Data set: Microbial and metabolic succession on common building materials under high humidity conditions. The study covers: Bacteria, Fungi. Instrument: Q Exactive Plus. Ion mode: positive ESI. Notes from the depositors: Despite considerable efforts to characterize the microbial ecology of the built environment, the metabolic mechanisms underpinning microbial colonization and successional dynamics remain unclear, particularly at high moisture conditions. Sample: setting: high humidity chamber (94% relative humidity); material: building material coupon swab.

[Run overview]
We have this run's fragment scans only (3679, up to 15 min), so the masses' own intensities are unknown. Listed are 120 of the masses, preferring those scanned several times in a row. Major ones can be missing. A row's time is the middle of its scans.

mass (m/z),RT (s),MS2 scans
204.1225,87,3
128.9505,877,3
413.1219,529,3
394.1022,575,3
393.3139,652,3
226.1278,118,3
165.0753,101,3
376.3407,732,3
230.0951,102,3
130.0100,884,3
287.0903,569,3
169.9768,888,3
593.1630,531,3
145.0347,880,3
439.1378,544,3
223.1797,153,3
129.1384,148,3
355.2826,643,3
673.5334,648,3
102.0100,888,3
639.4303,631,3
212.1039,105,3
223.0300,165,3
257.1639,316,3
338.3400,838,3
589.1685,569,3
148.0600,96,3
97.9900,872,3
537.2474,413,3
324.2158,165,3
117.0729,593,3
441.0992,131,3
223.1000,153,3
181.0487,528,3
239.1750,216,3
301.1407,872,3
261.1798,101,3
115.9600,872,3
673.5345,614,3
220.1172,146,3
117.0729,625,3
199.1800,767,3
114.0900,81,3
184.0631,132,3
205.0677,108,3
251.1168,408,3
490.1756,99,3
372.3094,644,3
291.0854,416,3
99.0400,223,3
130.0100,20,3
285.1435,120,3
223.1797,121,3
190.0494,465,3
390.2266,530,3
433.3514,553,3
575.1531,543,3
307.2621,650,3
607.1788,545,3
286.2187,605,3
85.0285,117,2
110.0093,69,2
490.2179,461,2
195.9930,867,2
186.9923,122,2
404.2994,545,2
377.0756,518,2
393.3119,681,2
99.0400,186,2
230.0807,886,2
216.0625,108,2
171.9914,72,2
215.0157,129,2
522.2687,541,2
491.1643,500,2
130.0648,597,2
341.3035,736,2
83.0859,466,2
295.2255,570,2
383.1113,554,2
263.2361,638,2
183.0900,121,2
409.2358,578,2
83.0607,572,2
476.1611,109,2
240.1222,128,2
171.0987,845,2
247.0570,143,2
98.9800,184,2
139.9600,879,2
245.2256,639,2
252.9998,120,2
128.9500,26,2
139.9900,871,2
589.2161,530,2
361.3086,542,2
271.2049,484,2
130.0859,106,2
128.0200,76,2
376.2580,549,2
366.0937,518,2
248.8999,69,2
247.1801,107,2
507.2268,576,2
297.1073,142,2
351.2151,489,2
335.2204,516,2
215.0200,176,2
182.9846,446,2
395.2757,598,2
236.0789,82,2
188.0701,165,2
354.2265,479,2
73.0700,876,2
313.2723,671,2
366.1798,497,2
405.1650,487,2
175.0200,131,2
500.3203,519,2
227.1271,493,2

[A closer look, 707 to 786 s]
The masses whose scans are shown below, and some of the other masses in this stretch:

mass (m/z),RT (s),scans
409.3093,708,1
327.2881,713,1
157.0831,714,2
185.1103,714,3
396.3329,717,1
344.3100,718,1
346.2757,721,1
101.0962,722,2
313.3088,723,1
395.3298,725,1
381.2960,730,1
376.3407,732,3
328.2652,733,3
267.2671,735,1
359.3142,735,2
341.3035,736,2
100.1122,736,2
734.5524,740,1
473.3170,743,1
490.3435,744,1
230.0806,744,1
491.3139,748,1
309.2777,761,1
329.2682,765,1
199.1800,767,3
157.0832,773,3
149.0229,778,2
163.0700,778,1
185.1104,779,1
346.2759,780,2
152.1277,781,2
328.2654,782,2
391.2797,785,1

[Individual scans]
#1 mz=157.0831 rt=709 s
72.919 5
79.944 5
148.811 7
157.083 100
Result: Composition C6H14NaO3+; not identified further. This ion alone may not settle the call.

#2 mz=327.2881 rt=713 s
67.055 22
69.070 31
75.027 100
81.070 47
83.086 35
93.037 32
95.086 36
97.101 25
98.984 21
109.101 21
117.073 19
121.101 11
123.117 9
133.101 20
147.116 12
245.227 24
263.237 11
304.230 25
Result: Ion formula probably C20H39O3+. This spectrum alone may not be enough to confirm it. Confidence 0.62.
Peaks:
  67.055 C5H7+
  69.070 C5H9+
  81.070 C6H9+
  83.086 C6H11+
  95.086 C7H11+
  97.101 C7H13+
  109.101 C8H13+
  121.101 C9H13+
  123.117 C9H15+
  133.101 C10H13+
  147.116 C11H15+
  245.227 C18H29+
  263.237 C18H31O+

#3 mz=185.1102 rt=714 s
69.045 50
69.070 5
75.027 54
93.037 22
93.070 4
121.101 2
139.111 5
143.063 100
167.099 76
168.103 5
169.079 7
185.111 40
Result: Mass differences fit H2O to 167.099, C3H6 to 143.063. Low-mass fragments fit 69.045 C3H5N2+.

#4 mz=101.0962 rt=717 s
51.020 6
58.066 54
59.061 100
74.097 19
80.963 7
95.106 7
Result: Low-mass fragments fit 59.061 C2H7N2+, 58.066 C3H8N+.

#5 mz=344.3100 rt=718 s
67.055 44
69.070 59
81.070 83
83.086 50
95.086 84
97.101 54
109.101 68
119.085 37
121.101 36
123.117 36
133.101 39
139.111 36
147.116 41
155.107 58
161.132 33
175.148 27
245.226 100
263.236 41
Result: Low-mass fragments fit 133.101 C10H13+, 123.117 C9H15+, 121.101 C9H13+, 119.085 C9H11+, 109.101 C8H13+, 97.101 C7H13+, 95.086 C7H11+, 83.086 C6H11+, 81.070 C6H9+, 69.070 C5H9+, 67.055 C5H7+.

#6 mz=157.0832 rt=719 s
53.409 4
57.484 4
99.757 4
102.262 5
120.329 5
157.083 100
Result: Composition C6H14NaO3+; not identified further. This ion alone may not settle the call.

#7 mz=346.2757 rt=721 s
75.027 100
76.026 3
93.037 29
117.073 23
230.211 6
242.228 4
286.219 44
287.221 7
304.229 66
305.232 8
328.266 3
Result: Formula candidates: C19H40NO2S+ 0.18. Mass differences fit C3H6 to 304.229.

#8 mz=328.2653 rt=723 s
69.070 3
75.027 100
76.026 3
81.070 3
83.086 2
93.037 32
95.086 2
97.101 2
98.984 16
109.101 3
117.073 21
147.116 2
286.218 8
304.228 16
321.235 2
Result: Formula candidates: C19H38NOS+ 0.36.

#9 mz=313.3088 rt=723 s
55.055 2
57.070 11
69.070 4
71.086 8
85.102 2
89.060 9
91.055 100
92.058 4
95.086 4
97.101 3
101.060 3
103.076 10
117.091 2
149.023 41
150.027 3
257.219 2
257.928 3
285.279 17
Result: C20H41O2+; most likely C20H40O2 as [M+H]+. No structure assigned.

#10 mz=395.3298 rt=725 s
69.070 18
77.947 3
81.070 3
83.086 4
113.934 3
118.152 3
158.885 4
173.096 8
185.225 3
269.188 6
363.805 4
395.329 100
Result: Ion formula probably C28H43O+. Confidence 0.74.
Peaks:
  69.070 C5H9+
  81.070 C6H9+
  83.086 C6H11+
  173.096 C12H13O+
  185.225 C13H29+
  395.329 precursor
Possible structures for C28H42O [M+H]+ (probability):
  Cc1c2c(cc3c1CCC1(C)C3CCC1C(C)CCC(C)C(C)C)CCC(=O)C2, p=42%
  COC1=Cc2ccc3c(c2CC1)CCC1(C)C3CCC1C(C)CCC(C)C(C)C, p=13%
  CC(C)C(C)CCC(C)C1CCC2C3=CC=C4C=C(O)C=CC4(C)C3CCC21C, p=3%
  none of these, p=42%

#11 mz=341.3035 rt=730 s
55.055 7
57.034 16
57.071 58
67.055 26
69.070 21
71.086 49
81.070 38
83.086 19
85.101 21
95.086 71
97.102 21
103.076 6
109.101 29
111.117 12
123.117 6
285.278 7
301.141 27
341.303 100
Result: Composition C21H41O3+; not identified further. Confidence 1.00.
Peaks:
  55.055 C4H7+
  57.034 C3H5O+
  57.071 C4H9+
  67.055 C5H7+
  69.070 C5H9+
  71.086 C5H11+
  81.070 C6H9+
  83.086 C6H11+
  85.101 C6H13+
  95.086 C7H11+
  97.102 C7H13+
  103.076 C5H11O2+
  109.101 C8H13+
  111.117 C8H15+
  123.117 C9H15+
  285.278 C18H37O2+ loss of C3H4O
  341.303 precursor

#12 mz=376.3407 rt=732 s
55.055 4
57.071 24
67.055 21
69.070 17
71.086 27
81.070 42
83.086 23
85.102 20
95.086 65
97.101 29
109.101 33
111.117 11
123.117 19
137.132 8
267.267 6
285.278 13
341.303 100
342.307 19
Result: Lipid MG 18:0 (C21H42O4, [M+NH4]+), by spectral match. The spectrum gives chain length, not branching or attachment site.
Peaks:
  71.086 C5H11+
  81.070 C6H9+
  83.086 C6H11+
  85.102 C6H13+
  95.086 C7H11+
  97.101 C7H13+
  109.101 C8H13+
  111.117 C8H15+
  123.117 C9H15+
  137.132 C10H17+
  267.267 C18H35O+
  285.278 C18H37O2+ loss of C3H9NO2
  341.303 C21H41O3+ loss of H2O + NH3

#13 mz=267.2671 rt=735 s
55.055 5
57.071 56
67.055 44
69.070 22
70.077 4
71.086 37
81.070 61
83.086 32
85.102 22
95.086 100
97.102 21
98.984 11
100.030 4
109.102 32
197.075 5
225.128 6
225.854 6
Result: Composition C18H35O+; not identified further. Confidence 1.00.
Peaks:
  55.055 C4H7+
  57.071 C4H9+
  67.055 C5H7+
  69.070 C5H9+
  71.086 C5H11+
  81.070 C6H9+
  83.086 C6H11+
  85.102 C6H13+
  95.086 C7H11+
  97.102 C7H13+
  109.102 C8H13+

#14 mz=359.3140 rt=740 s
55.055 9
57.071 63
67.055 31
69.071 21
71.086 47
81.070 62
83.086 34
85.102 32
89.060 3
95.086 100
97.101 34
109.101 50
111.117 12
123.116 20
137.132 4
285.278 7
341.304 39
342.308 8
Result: Elutes with scan 12, and the two masses fit one molecule, C21H42O4, as [M+NH4]+ there and [M+H]+ here. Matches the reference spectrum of MG 18:0: C21H42O4, ion [M+H]+.
Peaks:
  55.055 C4H7+
  57.071 C4H9+
  67.055 C5H7+
  69.071 C5H9+
  71.086 C5H11+
  81.070 C6H9+
  83.086 C6H11+
  85.102 C6H13+
  95.086 C7H11+
  97.101 C7H13+
  109.101 C8H13+
  111.117 C8H15+
  123.116 C9H15+
  137.132 C10H17+
  285.278 C18H37O2+ loss of C3H6O2
  341.304 C21H41O3+ loss of H2O

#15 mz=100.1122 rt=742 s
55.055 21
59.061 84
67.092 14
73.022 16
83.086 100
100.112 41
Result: Composition C6H14N+; not identified further. Confidence 0.92.
Peaks:
  55.055 C4H7+ loss of C2H7N
  83.086 C6H11+ loss of NH3
  100.112 precursor

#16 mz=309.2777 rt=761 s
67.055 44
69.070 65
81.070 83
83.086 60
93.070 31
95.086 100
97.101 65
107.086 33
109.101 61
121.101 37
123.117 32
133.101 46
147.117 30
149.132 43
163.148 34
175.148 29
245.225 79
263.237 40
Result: Composition C20H37O2+; not identified further. Confidence 1.00. Class: Fatty Acyls.
Peaks:
  67.055 C5H7+
  69.070 C5H9+
  81.070 C6H9+
  83.086 C6H11+
  93.070 C7H9+
  95.086 C7H11+
  97.101 C7H13+
  107.086 C8H11+
  109.101 C8H13+
  121.101 C9H13+
  123.117 C9H15+
  133.101 C10H13+
  147.117 C11H15+
  149.132 C11H17+
  163.148 C12H19+
  263.237 C18H31O+ loss of C2H6O

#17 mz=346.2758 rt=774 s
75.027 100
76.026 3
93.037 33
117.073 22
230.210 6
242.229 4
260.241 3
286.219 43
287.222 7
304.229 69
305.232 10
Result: Formula candidates: C19H40NO2S+ 0.12. Mass differences fit C3H6 to 304.229.

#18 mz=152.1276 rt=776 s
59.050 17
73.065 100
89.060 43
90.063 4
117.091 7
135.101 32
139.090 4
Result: Likely 2-(2-Ethoxyethoxy)ethanol, CCOCCOCCO (C6H14O3, [M+NH4]+). Confidence 0.81.
Peaks:
  59.050 C3H7O+
  73.065 C4H9O+
  89.060 C4H9O2+
  117.091 C6H13O2+ loss of H2O + NH3
  135.101 C6H15O3+ loss of NH3
Possible structures for C6H14O3 [M+NH4]+ (probability):
  2-(2-Ethoxyethoxy)ethanol, CCOCCOCCO, p=81%
  none of these, p=19%

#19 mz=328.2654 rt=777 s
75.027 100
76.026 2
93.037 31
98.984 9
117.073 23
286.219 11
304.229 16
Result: Formula candidates: C19H38NOS+ 0.36. Mass differences fit C3H6 to 286.219.

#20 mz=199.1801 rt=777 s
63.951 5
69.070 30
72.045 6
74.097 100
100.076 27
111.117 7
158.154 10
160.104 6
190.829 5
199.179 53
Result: C11H23N2O+; most likely C11H22N2O as [M+H]+. No structure assigned. Confidence 0.93.
Peaks:
  69.070 C5H9+
  72.045 C3H6NO+
  74.097 C4H12N+
  100.076 C5H10NO+ loss of C6H13N
  111.117 C8H15+ loss of C3H8N2O
  158.154 C9H20NO+ loss of C2H3N
  199.179 precursor
Possible structures for C11H22N2O [M+H]+ (probability):
  3-cyclohexyl-1,1-diethylurea, CCN(CC)C(=O)NC1CCCCC1, p=20%
  none of these, p=80%

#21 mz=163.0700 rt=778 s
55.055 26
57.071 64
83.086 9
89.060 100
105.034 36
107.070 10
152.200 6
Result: Low-mass fragments fit 107.070 C4H11O3+, 89.060 C4H9O2+. Possible markers: 89.060 (polyethylene glycol unit).

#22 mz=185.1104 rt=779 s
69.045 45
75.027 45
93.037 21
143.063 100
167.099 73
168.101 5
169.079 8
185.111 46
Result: Mass differences fit H2O to 167.099, C3H6 to 143.063. Low-mass fragments fit 69.045 C3H5N2+.

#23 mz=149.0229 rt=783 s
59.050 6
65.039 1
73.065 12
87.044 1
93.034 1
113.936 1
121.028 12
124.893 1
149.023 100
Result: Composition C8H5O3+; not identified further.

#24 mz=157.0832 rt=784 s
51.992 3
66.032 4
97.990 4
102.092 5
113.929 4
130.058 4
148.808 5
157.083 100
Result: Composition C6H14NaO3+; not identified further. This ion alone may not settle the call.

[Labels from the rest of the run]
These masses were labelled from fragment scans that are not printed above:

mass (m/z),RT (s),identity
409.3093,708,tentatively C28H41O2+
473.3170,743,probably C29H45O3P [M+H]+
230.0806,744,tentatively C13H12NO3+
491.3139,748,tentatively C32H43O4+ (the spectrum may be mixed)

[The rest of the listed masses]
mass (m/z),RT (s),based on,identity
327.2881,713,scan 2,tentatively C20H39O3+
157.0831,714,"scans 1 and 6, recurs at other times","probably C6H14NaO3+ (perhaps background, or a peak's tail)"
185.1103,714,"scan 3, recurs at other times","unknown (perhaps background, or a peak's tail)"
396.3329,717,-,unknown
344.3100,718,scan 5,unknown
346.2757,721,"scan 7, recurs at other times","unknown (perhaps background, or a peak's tail)"
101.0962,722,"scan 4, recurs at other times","unknown (perhaps background, or a peak's tail)"
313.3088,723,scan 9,probably C20H40O2 [M+H]+
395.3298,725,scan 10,tentatively C28H43O+
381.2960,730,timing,probably [M+Na]+ of the molecule that gives 359.3142 (putatively MG 18:0)
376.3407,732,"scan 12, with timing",probably [M+NH4]+ of the molecule that gives 359.3142 (putatively MG 18:0)
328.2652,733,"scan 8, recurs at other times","unknown (perhaps background, or a peak's tail)"
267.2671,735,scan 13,C18H35O+
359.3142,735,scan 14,"putatively MG 18:0, C21H42O4 [M+H]+"
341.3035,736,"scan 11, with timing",probably [M+H-H2O]+ of the molecule that gives 359.3142 (putatively MG 18:0)
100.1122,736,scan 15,C6H14N+
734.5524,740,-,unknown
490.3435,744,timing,probably [M+NH4]+ of the molecule that gives 473.3170 (C29H45O3P)
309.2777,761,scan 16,C20H37O2+
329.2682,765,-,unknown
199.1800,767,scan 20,probably C11H22N2O [M+H]+
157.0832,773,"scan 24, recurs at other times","probably C6H14NaO3+ (perhaps background, or a peak's tail)"
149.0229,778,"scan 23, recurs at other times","probably C8H5O3+ (perhaps background, or a peak's tail)"
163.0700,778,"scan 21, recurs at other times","unknown (perhaps background, or a peak's tail)"
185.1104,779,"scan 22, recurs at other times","unknown (perhaps background, or a peak's tail)"
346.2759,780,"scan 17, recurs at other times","unknown (perhaps background, or a peak's tail)"
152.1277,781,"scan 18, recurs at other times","likely 2-(2-Ethoxyethoxy)ethanol, C6H14O3 [M+NH4]+, usually a lab contaminant (perhaps background, or a peak's tail)"
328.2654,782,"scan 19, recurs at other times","unknown (perhaps background, or a peak's tail)"
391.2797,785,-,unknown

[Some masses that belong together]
- At 735 s, 4 masses probably come from one molecule, putatively MG 18:0 (C21H42O4): 359.3142 [M+H]+, 381.2960 [M+Na]+, 376.3407 [M+NH4]+ and 341.3035 [M+H-H2O]+.
- At 743 s, 2 masses probably come from one molecule, C29H45O3P: 473.3170 [M+H]+ and 490.3435 [M+NH4]+.